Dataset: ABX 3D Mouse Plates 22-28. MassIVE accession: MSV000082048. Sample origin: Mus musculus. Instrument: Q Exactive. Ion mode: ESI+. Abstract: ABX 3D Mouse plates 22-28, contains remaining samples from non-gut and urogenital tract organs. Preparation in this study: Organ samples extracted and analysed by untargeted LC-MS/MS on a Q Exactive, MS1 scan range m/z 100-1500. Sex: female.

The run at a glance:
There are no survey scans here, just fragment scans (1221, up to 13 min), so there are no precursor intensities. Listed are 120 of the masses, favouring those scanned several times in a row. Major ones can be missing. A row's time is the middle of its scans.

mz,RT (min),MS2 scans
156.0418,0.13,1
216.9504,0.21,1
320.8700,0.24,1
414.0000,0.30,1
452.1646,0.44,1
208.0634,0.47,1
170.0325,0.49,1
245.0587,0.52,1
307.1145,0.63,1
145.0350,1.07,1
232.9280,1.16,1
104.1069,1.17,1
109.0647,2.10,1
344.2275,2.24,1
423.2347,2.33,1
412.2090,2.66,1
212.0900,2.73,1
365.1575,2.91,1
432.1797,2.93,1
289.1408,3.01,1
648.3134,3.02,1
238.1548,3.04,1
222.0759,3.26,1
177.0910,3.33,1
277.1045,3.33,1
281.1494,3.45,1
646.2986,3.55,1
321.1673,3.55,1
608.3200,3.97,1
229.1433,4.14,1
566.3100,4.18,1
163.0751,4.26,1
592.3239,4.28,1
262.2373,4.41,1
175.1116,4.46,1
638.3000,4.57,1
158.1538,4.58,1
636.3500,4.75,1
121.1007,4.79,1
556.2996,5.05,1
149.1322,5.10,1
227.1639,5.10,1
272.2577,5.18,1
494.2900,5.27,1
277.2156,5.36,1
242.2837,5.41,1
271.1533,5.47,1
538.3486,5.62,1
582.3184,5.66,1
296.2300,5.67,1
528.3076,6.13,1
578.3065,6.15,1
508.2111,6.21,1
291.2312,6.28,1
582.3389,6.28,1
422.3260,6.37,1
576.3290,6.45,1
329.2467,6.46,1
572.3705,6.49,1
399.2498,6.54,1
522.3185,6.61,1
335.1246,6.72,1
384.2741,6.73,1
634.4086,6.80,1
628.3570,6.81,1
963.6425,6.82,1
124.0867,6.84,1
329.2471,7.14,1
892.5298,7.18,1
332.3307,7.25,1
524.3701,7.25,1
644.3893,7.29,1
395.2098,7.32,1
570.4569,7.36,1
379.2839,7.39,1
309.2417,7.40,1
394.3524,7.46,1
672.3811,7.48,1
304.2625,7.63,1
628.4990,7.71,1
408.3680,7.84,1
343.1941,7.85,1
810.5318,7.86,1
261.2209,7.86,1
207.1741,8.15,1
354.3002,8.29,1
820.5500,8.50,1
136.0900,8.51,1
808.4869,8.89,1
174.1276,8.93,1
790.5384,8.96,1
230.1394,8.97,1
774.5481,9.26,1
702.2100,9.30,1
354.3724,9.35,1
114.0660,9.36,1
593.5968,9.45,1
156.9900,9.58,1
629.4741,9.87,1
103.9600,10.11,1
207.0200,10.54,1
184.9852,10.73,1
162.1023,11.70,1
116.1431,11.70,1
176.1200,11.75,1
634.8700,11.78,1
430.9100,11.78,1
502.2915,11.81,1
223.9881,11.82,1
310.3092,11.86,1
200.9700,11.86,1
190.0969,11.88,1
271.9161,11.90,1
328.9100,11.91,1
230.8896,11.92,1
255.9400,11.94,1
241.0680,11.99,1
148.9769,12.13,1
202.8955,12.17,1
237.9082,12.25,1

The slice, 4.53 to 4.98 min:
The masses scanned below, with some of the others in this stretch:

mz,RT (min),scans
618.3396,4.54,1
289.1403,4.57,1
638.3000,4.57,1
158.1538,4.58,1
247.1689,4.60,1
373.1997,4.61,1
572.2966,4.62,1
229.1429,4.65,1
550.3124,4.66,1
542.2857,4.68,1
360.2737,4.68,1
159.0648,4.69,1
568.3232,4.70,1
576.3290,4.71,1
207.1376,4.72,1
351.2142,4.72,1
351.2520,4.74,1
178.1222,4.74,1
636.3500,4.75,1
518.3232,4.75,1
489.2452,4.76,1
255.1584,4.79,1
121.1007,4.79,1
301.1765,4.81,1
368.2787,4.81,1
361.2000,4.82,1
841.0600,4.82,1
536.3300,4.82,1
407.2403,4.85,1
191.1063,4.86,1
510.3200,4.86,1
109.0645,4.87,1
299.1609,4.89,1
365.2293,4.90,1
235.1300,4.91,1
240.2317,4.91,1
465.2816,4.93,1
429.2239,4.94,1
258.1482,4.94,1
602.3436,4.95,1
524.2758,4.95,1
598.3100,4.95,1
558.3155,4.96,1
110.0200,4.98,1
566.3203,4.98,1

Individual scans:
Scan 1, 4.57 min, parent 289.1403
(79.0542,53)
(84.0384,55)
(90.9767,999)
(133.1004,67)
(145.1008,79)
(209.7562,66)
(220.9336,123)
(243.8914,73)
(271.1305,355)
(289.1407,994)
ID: Best ion formula, uncertain: C15H22NaO4+. A better scan would help confirm this.

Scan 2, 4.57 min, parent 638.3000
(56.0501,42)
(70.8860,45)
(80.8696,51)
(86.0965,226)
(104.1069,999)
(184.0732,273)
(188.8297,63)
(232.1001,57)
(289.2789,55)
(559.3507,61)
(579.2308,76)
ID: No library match. Ranked ion formulas (unconfirmed): C29H52NO10S2+ 0.10. By mass alone: 104.1069 C5H14NO+, 86.0965 C5H12N+.

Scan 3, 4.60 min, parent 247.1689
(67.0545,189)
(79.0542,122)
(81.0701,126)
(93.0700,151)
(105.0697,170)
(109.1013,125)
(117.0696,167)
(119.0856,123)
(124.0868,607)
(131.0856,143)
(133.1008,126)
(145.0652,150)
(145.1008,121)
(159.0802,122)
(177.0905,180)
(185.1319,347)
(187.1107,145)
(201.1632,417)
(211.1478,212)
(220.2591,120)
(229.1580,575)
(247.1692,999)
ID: The ion is C16H23O2+. Confidence 1.00.
Fragment ions:
  247.1692 C16H23O2+ (precursor)
  229.1580 C16H21O+
  211.1478 C16H19+
  201.1632 C15H21+
  187.1107 C13H15O+
  185.1319 C14H17+
  177.0905 C11H13O2+
  159.0802 C11H11O+
  145.1008 C11H13+
  145.0652 C10H9O+
  133.1008 C10H13+
  131.0856 C10H11+
  119.0856 C9H11+
  117.0696 C9H9+
  109.1013 C8H13+
  105.0697 C8H9+
  93.0700 C7H9+
  81.0701 C6H9+
  79.0542 C6H7+
  67.0545 C5H7+

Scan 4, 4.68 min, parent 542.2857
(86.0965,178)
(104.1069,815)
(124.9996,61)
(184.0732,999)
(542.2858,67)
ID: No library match. No formula scored well. By mass alone: 104.1069 C5H14NO+, 86.0965 C5H12N+.

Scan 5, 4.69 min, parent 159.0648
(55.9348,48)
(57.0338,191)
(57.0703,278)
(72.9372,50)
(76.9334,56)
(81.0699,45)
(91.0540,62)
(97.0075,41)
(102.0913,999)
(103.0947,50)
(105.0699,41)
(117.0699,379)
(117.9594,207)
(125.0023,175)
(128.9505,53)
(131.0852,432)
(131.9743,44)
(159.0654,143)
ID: Best ion formula, uncertain: C7H11O4+. A better scan would help confirm this.

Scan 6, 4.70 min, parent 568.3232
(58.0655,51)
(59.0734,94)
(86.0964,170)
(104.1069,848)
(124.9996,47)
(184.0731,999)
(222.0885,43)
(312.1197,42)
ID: Tentatively the lipid PC 18:1;O2 (C26H50NO10P, [M+H]+). Confidence 0.66.
Fragment ions:
  312.1197 C11H23NO7P+
  222.0885 C8H17NO4P+
  184.0731 C5H15NO4P+
  124.9996 C2H6O4P+
  104.1069 C5H14NO+
  86.0964 C5H12N+
  58.0655 C3H8N+

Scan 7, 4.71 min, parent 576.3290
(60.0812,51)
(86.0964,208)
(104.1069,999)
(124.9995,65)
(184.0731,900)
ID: Likely formula C28H50NO9P ([M+H]+, ion C28H51NO9P+). Confidence 0.98.
Fragment ions:
  184.0731 C5H15NO4P+
  124.9995 C2H6O4P+
  104.1069 C5H14NO+
  86.0964 C5H12N+
  60.0812 C3H10N+

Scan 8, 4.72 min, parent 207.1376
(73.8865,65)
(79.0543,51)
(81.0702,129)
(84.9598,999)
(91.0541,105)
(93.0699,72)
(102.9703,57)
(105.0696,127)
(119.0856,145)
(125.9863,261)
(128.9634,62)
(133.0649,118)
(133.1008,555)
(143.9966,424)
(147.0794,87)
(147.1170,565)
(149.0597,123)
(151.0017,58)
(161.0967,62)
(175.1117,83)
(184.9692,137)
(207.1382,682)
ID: The ion is C13H19O2+. Confidence 1.00.
Structure candidates for C13H20O3 [M+H-H2O]+, most likely first:
  0.37 Methyl jasmonate, CCC=CCC1C(=O)CCC1CC(=O)OC
  0.09 C=C(C)C1CC=C(C)C(O)(CC(=O)OC)C1
  0.09 methyl 2-(2-hydroxy-2-adamantyl)acetate, COC(=O)CC1(O)C2CC3CC(C2)CC1C3
  0.04 methyl 2-(5-hydroxy-2-adamantyl)acetate, COC(=O)CC1C2CC3CC1CC(O)(C3)C2
  0.41 not listed
Fragment ions:
  207.1382 C13H19O2+ (precursor)
  175.1117 C12H15O+
  161.0967 C11H13O+
  149.0597 C9H9O2+
  147.1170 C11H15+
  147.0794 C10H11O+
  133.1008 C10H13+
  133.0649 C9H9O+
  119.0856 C9H11+
  105.0696 C8H9+
  93.0699 C7H9+
  91.0541 C7H7+
  81.0702 C6H9+
  79.0543 C6H7+

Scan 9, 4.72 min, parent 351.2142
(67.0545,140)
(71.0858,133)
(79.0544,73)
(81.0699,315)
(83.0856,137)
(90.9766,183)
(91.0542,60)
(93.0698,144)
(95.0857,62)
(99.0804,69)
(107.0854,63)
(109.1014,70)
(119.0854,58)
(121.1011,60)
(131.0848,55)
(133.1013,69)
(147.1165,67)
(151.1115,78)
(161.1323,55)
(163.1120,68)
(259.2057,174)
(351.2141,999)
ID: Best ion formula, uncertain: C18H32NaO5+. A better scan would help confirm this. Confidence 0.69.
Fragment ions:
  351.2141 C18H32NaO5+ (precursor)
  259.2057 C18H27O+
  163.1120 C11H15O+
  161.1323 C12H17+
  151.1115 C10H15O+
  147.1165 C11H15+
  133.1013 C10H13+
  131.0848 C10H11+
  121.1011 C9H13+
  119.0854 C9H11+
  109.1014 C8H13+
  107.0854 C8H11+
  99.0804 C6H11O+
  95.0857 C7H11+
  93.0698 C7H9+
  91.0542 C7H7+
  83.0856 C6H11+
  81.0699 C6H9+
  79.0544 C6H7+
  71.0858 C5H11+
  67.0545 C5H7+

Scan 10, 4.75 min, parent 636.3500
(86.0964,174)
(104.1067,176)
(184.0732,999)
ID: Best ion formula, uncertain: C30H55NO11P+. Confidence 0.74.
Fragment ions:
  184.0732 C5H15NO4P+
  104.1067 C5H14NO+
  86.0964 C5H12N+

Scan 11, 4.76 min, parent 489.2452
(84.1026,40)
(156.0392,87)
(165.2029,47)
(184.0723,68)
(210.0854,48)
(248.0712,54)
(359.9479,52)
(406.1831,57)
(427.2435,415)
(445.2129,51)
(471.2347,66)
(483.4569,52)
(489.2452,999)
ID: Best ion formula, uncertain: C25H38NaO8+.

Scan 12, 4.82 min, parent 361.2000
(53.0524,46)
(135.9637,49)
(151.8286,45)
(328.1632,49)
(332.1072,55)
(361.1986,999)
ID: Best ion formula, uncertain: C21H29O5+. A better scan would help confirm this.

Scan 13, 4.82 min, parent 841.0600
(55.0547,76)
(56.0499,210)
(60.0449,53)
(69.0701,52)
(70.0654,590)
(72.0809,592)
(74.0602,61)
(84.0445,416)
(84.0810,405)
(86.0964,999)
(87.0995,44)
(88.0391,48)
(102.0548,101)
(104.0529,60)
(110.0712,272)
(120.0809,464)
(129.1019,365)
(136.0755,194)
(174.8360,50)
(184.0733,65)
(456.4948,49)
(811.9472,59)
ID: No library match. No formula scored well. By mass alone: 136.0755 C8H10NO+, 129.1019 C6H13N2O+, 120.0809 C8H10N+, 110.0712 C5H8N3+, 102.0548 C4H8NO2+, 86.0964 C5H12N+, 84.0810 C5H10N+, 84.0445 C4H6NO+, 74.0602 C3H8NO+, 72.0809 C4H10N+, 70.0654 C4H8N+, 69.0701 C5H9+, 60.0449 C2H6NO+, 56.0499 C3H6N+, 55.0547 C4H7+.

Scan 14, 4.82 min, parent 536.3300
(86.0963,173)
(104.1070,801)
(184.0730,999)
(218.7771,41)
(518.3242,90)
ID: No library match. No formula scored well. By mass alone: 104.1070 C5H14NO+, 86.0963 C5H12N+.

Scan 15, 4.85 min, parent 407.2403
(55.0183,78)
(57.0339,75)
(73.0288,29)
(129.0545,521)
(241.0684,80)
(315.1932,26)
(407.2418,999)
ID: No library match. No formula scored well. By mass alone: 129.0545 C6H9O3+, 73.0288 C3H5O2+, 57.0339 C3H5O+, 55.0183 C3H3O+.

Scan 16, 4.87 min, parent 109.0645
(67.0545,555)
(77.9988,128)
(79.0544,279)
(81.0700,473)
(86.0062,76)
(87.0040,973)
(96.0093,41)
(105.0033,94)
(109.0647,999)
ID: The ion is C7H9O+. Confidence 1.00.
Structure candidates for C7H8O [M+H]+, most likely first:
  0.07 Benzyl alcohol, OCc1ccccc1
  0.04 2-propenylfuran, CC=Cc1ccco1
  0.89 not listed
Fragment ions:
  109.0647 C7H9O+ (precursor)
  81.0700 C6H9+
  79.0544 C6H7+
  67.0545 C5H7+

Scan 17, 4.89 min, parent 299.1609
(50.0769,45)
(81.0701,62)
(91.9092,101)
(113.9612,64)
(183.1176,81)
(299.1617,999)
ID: Best ion formula, uncertain: C17H24NaO3+. Another ion of the same compound would help confirm this.

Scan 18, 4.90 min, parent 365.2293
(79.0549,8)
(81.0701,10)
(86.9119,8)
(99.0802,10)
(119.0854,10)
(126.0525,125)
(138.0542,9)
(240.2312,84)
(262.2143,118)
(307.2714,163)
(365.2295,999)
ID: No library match. No formula scored well. By mass alone: 119.0854 C9H11+, 99.0802 C6H11O+, 81.0701 C6H9+.

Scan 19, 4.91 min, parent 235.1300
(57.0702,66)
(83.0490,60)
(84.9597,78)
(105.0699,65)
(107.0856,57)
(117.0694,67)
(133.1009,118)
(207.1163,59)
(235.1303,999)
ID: Best ion formula, uncertain: C12H20NaO3+. A better scan would help confirm this. Confidence 0.87.
Fragment ions:
  235.1303 C12H20NaO3+ (precursor)
  133.1009 C10H13+
  117.0694 C9H9+
  107.0856 C8H11+
  105.0699 C8H9+
  83.0490 C5H7O+
  57.0702 C4H9+

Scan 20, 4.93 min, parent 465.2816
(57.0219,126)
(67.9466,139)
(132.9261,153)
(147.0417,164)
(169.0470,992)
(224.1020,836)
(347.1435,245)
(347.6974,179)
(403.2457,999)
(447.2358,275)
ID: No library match. Ranked ion formulas (unconfirmed): C24H42NaO7+ 0.38.

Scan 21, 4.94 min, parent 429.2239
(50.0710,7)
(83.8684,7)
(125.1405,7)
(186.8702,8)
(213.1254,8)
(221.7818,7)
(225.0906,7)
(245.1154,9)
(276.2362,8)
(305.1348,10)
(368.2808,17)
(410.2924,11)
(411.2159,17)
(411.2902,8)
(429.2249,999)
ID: Best ion formula, uncertain: C23H34NaO6+. A better scan would help confirm this.

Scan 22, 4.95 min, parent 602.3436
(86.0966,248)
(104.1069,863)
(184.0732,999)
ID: Probably PC 22:4;O, C30H52NO9P, as [M+H]+. Confidence 0.76.
Fragment ions:
  184.0732 C5H15NO4P+
  104.1069 C5H14NO+
  86.0966 C5H12N+

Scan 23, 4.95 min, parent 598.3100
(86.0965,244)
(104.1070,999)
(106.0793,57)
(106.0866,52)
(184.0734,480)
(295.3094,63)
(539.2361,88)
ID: Tentatively the lipid LPC 20:4;O2 (C28H50NO9P, [M+Na]+). Another ion of the same compound would help confirm this. Confidence 0.70.
Fragment ions:
  539.2361 C25H41NaO9P+
  106.0866 C4H12NO2+
  104.1070 C5H14NO+
  86.0965 C5H12N+

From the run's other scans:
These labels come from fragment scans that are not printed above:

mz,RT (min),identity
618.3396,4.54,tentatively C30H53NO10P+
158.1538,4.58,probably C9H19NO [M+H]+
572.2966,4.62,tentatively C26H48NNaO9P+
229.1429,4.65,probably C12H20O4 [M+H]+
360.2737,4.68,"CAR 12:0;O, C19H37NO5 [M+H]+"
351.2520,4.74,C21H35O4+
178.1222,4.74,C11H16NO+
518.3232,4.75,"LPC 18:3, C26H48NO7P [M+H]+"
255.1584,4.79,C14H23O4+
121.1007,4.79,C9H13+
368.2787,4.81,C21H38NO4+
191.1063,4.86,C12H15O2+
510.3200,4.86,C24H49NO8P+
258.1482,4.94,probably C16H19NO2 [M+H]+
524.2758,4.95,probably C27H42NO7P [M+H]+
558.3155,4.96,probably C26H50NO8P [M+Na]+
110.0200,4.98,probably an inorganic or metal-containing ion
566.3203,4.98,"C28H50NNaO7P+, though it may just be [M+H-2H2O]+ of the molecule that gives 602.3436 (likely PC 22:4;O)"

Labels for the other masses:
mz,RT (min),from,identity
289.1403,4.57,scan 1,tentatively C15H22NaO4+
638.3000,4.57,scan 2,unassigned
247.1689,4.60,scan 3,C16H23O2+
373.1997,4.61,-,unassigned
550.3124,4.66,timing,probably [M+H-H2O]+ of the molecule that gives 568.3232 (tentatively PC 18:1;O2)
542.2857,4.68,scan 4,unassigned
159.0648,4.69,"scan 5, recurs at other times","tentatively C7H11O4+ (perhaps background, or a peak's tail)"
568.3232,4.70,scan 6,"tentatively PC 18:1;O2, C26H50NO10P [M+H]+"
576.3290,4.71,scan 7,probably C28H50NO9P [M+H]+
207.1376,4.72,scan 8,C13H19O2+
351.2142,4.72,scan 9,tentatively C18H32NaO5+
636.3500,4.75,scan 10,tentatively C30H55NO11P+
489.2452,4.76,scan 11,tentatively C25H38NaO8+
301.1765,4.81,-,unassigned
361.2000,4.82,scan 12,tentatively C21H29O5+
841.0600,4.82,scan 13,unassigned
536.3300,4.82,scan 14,unassigned
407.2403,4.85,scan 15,unassigned
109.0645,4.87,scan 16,C7H9O+
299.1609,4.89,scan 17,tentatively C17H24NaO3+
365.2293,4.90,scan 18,unassigned
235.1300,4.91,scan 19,tentatively C12H20NaO3+
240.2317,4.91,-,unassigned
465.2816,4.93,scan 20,unassigned
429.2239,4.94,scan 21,tentatively C23H34NaO6+
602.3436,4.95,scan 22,"likely PC 22:4;O, C30H52NO9P [M+H]+"
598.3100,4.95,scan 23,"tentatively LPC 20:4;O2, C28H50NO9P [M+Na]+"

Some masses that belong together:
- At 4.70 min, 2 masses probably come from one molecule, tentatively PC 18:1;O2 (C26H50NO10P): 568.3232 [M+H]+ and 550.3124 [M+H-H2O]+.